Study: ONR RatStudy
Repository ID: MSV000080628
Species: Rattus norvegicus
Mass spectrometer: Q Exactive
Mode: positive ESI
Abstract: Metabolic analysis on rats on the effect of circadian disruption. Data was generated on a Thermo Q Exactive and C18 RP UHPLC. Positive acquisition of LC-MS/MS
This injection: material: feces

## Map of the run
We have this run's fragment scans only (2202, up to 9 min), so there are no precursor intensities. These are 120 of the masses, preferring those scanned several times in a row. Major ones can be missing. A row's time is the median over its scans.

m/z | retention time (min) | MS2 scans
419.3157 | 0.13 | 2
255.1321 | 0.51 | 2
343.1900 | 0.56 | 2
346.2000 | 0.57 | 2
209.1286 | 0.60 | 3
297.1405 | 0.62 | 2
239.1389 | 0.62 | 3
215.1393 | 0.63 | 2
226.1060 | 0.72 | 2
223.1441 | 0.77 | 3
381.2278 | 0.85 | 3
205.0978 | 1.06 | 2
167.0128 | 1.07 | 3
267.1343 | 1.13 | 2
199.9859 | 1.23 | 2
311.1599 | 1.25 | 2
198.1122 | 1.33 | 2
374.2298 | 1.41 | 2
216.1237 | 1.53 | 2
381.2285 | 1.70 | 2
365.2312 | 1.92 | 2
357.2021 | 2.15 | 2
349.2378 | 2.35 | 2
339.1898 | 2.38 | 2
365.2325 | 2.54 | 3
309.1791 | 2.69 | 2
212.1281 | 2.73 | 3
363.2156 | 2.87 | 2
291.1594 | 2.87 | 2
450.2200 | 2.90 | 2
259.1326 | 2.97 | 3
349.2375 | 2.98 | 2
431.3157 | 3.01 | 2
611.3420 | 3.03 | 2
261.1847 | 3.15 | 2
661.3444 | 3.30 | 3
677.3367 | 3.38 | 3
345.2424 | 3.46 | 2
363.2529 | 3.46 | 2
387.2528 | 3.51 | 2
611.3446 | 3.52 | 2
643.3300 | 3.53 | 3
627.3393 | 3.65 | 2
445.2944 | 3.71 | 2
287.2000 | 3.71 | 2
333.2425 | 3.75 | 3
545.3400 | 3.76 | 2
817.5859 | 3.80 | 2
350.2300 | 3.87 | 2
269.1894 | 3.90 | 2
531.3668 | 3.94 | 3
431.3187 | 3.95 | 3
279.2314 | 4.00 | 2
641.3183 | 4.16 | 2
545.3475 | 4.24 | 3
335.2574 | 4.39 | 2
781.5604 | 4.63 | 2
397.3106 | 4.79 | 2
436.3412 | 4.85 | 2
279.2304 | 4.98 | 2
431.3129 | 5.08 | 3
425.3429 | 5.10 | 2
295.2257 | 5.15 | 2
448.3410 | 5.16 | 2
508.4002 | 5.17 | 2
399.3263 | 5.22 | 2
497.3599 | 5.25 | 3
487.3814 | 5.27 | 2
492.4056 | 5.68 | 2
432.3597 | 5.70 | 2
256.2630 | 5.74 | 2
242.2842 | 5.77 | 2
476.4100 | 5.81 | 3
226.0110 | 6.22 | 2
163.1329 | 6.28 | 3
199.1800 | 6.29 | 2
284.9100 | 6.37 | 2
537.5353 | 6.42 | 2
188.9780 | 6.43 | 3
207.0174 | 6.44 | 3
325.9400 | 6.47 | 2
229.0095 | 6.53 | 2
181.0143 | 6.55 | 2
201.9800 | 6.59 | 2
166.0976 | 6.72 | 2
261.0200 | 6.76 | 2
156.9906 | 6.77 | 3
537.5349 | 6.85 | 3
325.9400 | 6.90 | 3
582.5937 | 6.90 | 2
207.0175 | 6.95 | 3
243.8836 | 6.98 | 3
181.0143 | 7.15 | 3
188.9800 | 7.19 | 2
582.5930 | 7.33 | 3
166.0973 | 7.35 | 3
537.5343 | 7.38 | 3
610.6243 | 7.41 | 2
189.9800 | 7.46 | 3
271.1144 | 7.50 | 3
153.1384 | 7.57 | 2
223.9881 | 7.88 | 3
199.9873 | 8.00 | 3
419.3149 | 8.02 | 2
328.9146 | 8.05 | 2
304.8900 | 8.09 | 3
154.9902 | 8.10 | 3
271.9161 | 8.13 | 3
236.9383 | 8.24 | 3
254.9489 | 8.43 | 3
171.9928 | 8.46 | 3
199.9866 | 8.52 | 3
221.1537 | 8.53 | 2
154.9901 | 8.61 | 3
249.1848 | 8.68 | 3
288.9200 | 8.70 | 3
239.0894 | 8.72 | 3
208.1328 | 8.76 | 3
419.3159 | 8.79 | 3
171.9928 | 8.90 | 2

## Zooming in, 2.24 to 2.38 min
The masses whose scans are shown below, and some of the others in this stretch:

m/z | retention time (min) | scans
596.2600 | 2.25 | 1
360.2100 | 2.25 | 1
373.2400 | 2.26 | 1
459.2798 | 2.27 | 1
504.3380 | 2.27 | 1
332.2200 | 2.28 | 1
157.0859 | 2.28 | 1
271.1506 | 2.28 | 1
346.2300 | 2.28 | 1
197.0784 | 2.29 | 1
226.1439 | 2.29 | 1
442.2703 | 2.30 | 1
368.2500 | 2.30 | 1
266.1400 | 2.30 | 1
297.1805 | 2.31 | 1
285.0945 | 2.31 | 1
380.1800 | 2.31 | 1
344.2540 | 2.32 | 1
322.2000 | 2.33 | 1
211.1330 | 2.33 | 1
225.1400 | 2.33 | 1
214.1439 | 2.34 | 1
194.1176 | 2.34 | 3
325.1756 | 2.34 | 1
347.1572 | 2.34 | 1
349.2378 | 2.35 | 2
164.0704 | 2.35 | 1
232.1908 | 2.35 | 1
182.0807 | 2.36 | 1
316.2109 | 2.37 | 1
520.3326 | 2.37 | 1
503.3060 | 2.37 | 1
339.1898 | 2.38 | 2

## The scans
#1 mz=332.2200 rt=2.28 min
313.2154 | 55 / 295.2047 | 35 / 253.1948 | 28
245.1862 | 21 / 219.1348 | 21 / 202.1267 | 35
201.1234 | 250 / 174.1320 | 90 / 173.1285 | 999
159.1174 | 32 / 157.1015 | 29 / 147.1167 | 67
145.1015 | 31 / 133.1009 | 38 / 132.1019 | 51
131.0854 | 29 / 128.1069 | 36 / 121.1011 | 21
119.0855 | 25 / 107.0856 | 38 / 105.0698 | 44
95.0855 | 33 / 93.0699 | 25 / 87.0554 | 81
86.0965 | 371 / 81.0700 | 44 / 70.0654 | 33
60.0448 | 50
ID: [M+H]+ of C15H29N3O5; a weak lead is Ser-Ile-Leu, CCC(C)C(NC(=O)C(N)CO)C(=O)NC(CC(C)C)C(=O)O or something close to it. Likely class: Carboxylic acids and derivatives.

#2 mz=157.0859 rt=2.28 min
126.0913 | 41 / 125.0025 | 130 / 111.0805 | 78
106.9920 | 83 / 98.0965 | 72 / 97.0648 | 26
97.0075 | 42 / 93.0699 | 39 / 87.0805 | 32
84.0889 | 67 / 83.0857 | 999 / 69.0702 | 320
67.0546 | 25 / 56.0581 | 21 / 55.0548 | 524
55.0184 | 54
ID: Peaks explained: 111.0805 C7H11O+, 83.0857 C6H11+, 69.0702 C5H9+, 55.0548 C4H7+. Ion formula C8H13O3+; adduct and structure open.

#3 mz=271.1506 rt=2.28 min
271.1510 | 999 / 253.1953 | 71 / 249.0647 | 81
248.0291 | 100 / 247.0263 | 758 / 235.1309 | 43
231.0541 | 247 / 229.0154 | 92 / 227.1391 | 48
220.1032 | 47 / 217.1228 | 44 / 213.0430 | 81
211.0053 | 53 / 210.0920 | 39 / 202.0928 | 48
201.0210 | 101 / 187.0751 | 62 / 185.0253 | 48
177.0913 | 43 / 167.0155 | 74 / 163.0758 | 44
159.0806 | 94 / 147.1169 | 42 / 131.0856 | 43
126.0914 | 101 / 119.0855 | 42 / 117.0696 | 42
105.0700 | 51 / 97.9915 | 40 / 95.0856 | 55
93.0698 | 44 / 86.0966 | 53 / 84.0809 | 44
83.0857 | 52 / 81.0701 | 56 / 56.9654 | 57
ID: Probably not a sample metabolite as such: calcium adduct ion, CaC12H27N2S+.

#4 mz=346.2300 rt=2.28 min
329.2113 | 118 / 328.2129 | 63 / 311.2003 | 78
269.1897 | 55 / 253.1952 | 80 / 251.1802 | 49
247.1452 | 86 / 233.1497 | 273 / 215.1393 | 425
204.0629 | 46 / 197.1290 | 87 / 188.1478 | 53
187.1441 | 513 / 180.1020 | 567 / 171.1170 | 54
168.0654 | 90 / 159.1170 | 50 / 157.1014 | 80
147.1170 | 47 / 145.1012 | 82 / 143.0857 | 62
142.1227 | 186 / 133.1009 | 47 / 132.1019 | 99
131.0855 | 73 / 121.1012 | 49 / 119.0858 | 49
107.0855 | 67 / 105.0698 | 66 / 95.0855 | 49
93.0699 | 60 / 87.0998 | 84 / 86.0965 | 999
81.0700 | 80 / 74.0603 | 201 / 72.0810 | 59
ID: Small ions: 145.1012 C11H13+, 142.1227 C8H16NO+, 86.0965 C5H12N+, 81.0700 C6H9+, 74.0603 C3H8NO+.

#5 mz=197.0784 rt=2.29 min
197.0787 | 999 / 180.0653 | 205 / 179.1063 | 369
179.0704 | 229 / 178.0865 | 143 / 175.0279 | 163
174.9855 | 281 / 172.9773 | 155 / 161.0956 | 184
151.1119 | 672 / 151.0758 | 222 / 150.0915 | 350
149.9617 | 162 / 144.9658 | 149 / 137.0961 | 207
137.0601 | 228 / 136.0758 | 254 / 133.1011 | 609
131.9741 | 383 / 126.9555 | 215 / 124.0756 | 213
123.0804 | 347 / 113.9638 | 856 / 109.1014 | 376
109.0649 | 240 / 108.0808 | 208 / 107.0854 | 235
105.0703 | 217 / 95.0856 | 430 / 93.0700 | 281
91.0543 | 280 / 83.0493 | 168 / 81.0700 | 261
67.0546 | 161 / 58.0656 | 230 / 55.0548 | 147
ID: Likely formula C8H14O4 ([M+Na]+, ion C8H14NaO4+). Some main peaks are unassigned, so the spectrum may be mixed.

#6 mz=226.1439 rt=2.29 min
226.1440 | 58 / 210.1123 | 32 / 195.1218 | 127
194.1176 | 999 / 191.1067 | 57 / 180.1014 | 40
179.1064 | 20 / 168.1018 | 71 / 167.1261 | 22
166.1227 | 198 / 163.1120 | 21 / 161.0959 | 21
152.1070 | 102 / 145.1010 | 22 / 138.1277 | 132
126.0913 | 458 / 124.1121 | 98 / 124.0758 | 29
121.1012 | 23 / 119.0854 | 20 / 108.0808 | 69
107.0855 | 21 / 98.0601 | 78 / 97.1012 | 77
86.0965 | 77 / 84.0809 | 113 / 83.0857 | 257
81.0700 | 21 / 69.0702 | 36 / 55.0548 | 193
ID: Assigned product ions: 194.1176 C11H16NO2+, 166.1227 C10H16NO+, 126.0913 C7H12NO+, 83.0857 C6H11+. Ion formula C12H20NO3+; adduct and structure open.

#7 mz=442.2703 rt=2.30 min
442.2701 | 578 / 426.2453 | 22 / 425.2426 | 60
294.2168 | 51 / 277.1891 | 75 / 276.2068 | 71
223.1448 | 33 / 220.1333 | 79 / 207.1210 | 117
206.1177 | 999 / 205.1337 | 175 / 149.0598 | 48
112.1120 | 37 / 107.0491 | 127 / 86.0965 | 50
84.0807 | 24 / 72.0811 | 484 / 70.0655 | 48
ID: Likely formula C25H35N3O4 ([M+H]+, ion C25H36N3O4+).
Possible structures for C25H35N3O4 [M+H]+ (probability): NCCCCN(CCCNC(=O)CCc1ccc(O)cc1)C(=O)CCc1ccc(O)cc1 (in silico), p=17%; O=C(CCc1ccc(O)cc1)NCCCCNCCCNC(=O)CCc1ccc(O)cc1 (in silico), p=3%; other, p=80%

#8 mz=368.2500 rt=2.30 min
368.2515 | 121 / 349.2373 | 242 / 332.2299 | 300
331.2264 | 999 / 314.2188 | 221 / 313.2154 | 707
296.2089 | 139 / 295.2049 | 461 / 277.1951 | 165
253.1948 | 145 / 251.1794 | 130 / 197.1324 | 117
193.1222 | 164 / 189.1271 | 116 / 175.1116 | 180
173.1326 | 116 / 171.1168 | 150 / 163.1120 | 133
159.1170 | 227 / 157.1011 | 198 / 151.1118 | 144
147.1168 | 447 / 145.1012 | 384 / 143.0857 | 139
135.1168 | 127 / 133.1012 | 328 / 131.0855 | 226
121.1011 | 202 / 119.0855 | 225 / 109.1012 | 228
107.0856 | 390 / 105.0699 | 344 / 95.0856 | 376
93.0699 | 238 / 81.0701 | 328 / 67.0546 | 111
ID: Likely formula C21H34O5 ([M+H]+, ion C21H35O5+). What was isolated is the M+1 isotope of that ion.

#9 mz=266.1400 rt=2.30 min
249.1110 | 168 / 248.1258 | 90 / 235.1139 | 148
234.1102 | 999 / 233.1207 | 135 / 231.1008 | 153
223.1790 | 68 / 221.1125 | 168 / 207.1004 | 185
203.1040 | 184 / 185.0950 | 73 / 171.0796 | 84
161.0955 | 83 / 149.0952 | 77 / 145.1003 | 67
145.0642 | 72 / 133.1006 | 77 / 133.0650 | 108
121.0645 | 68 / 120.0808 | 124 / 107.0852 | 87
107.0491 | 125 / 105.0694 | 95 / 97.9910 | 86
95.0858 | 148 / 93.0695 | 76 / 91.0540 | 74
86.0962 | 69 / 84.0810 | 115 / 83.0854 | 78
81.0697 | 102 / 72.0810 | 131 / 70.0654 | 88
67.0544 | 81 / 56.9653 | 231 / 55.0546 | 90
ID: Best ion formula, uncertain: C14H20NO4+. This scan alone may not settle the call.

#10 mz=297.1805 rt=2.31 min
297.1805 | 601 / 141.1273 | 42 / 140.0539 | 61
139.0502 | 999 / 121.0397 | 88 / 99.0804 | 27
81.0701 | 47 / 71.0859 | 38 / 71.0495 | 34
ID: Best ion formula, uncertain: C15H25N2O4+. Another ion of the same compound would help confirm this.

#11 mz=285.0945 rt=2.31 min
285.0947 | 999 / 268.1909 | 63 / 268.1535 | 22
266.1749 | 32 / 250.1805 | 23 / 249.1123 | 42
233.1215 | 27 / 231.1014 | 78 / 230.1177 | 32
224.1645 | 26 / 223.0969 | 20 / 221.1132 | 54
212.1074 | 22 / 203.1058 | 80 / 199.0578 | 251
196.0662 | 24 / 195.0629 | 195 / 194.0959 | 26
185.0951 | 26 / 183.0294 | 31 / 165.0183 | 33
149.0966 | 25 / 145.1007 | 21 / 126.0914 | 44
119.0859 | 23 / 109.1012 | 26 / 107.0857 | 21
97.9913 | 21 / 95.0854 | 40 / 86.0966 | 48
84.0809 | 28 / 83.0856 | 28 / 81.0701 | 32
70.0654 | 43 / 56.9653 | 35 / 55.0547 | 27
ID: Small ions: 126.0914 C7H12NO+, 95.0854 C7H11+, 83.0856 C6H11+, 81.0701 C6H9+, 70.0654 C4H8N+.

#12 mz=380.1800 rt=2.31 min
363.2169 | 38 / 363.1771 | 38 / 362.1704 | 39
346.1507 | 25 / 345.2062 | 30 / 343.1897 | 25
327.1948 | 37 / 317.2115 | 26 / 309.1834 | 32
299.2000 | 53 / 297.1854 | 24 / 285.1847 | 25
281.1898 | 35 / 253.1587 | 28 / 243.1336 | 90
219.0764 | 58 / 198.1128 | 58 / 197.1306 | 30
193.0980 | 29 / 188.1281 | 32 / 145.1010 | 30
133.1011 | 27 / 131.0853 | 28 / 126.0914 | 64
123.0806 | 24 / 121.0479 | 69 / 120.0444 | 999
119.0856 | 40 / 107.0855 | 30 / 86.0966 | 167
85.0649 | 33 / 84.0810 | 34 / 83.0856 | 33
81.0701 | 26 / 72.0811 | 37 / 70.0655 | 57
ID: Best ion formula, uncertain: C18H26N3O6+. This scan alone may not settle the call.

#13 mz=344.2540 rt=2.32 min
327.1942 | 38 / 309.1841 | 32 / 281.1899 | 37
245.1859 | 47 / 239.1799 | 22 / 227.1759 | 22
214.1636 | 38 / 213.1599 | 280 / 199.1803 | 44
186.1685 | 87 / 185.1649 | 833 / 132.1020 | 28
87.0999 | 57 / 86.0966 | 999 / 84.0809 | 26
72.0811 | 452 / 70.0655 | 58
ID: Peaks explained: 185.1649 C10H21N2O+, 86.0966 C5H12N+, 72.0811 C4H10N+. Likely formula C17H33N3O4 ([M+H]+, ion C17H34N3O4+).
Possible structures for C17H33N3O4 [M+H]+ (probability): Val-Ile-Ile, CCC(C)C(NC(=O)C(NC(=O)C(N)C(C)C)C(C)CC)C(=O)O, p=6%; Val-Ile-Leu, CCC(C)C(NC(=O)C(N)C(C)C)C(=O)NC(CC(C)C)C(=O)O, p=4%; Val-Leu-Ile, CCC(C)C(NC(=O)C(CC(C)C)NC(=O)C(N)C(C)C)C(=O)O, p=3%; other, p=87%

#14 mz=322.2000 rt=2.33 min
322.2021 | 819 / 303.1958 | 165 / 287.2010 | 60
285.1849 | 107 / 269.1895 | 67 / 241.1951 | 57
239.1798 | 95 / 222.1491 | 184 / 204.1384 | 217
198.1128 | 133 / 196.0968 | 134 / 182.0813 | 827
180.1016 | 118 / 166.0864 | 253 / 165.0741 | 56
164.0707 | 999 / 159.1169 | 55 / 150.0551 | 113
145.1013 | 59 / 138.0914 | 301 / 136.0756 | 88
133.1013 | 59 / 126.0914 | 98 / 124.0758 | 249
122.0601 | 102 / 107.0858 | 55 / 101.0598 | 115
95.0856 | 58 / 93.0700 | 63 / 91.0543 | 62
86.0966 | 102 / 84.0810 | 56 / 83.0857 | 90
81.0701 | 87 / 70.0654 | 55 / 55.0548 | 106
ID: Likely formula C18H27NO4 ([M+H]+, ion C18H28NO4+).

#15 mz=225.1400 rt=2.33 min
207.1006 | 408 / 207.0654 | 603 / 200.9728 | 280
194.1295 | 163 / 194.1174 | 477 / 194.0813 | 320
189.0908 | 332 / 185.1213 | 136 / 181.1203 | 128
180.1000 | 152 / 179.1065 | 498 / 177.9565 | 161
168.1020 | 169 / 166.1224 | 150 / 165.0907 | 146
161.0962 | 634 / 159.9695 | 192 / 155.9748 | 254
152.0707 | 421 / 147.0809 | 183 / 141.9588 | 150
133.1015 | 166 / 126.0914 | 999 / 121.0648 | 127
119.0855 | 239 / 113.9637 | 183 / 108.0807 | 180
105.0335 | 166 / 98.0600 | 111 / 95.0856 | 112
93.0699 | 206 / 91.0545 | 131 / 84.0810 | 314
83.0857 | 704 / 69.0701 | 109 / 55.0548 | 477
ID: Small ions: 119.0855 C9H11+, 108.0807 C7H10N+, 93.0699 C7H9+, 83.0857 C6H11+, 55.0548 C4H7+.

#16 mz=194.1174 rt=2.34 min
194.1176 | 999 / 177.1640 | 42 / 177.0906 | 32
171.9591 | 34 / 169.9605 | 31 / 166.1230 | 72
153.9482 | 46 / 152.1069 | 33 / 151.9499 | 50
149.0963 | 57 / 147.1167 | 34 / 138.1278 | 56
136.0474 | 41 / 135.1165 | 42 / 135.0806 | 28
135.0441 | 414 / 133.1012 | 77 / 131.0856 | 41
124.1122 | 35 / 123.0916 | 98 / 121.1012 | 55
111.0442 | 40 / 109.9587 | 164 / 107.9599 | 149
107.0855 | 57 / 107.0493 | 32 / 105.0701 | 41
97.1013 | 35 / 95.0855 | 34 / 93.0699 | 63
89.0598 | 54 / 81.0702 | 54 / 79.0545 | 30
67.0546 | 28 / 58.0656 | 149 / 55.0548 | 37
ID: Likely formula C11H15NO2 ([M+H]+, ion C11H16NO2+).

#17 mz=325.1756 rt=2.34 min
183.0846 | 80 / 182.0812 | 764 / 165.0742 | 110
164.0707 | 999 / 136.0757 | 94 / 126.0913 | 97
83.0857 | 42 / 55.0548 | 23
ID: Best ion formula, uncertain: C16H25N2O5+. The call may need more than this one scan.

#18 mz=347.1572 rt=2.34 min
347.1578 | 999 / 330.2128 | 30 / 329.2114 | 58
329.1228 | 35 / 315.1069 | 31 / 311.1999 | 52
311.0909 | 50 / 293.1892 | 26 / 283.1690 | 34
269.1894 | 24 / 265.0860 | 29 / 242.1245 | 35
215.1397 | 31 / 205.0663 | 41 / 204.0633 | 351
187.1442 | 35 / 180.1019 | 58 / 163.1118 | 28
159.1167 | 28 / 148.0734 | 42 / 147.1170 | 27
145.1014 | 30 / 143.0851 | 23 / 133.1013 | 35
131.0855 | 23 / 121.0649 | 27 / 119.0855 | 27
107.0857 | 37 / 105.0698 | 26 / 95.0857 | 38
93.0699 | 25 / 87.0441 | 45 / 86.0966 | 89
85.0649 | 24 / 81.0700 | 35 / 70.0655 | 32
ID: Best ion formula, uncertain: C16H24N2NaO5+. Another ion of the same compound would help confirm this.

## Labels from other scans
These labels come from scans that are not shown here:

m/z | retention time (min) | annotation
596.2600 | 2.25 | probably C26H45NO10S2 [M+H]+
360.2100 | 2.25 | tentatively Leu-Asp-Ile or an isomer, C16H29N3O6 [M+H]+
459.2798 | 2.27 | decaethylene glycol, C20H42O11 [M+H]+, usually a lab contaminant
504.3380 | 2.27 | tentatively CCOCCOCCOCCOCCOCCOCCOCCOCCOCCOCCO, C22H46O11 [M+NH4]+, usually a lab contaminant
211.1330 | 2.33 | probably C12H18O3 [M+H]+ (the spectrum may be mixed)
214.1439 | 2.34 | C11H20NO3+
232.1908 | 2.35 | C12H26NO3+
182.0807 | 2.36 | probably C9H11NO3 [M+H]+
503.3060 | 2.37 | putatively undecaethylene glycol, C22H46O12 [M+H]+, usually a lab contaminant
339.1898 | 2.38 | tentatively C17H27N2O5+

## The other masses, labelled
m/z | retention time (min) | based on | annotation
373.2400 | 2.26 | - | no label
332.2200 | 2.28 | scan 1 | tentatively Ser-Ile-Leu or an isomer, C15H29N3O5 [M+H]+
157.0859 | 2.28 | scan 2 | C8H13O3+
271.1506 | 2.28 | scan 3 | probably a calcium adduct ion
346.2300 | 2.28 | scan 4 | no label
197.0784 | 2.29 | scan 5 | probably C8H14O4 [M+Na]+ (the spectrum may be mixed)
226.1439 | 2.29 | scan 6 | C12H20NO3+
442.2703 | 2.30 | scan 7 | probably C25H35N3O4 [M+H]+
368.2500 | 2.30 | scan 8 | perhaps an isotope peak of C21H35O5+
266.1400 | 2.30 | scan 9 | tentatively C14H20NO4+
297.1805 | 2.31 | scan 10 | tentatively C15H25N2O4+
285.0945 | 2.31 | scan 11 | no label
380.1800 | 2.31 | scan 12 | tentatively C18H26N3O6+
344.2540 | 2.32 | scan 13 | probably C17H33N3O4 [M+H]+
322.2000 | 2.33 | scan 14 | probably C18H27NO4 [M+H]+
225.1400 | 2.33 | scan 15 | no label
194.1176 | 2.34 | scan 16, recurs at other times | probably C11H15NO2 [M+H]+ (perhaps background, or a peak's tail)
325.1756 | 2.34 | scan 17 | tentatively C16H25N2O5+
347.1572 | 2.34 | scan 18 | tentatively C16H24N2NaO5+
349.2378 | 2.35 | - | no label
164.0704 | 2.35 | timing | probably [M+H-H2O]+ of the molecule that gives 182.0807 (C9H11NO3)
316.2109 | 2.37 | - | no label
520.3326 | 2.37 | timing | probably [M+NH4]+ of the molecule that gives 503.3060 (putatively undecaethylene glycol), usually a lab contaminant

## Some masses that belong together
- At 2.36 min, 2 masses probably come from one molecule, C9H11NO3: 182.0807 [M+H]+ and 164.0704 [M+H-H2O]+.
- At 2.37 min, 2 masses probably come from one molecule, putatively undecaethylene glycol (C22H46O12), usually a lab contaminant: 503.3060 [M+H]+ and 520.3326 [M+NH4]+.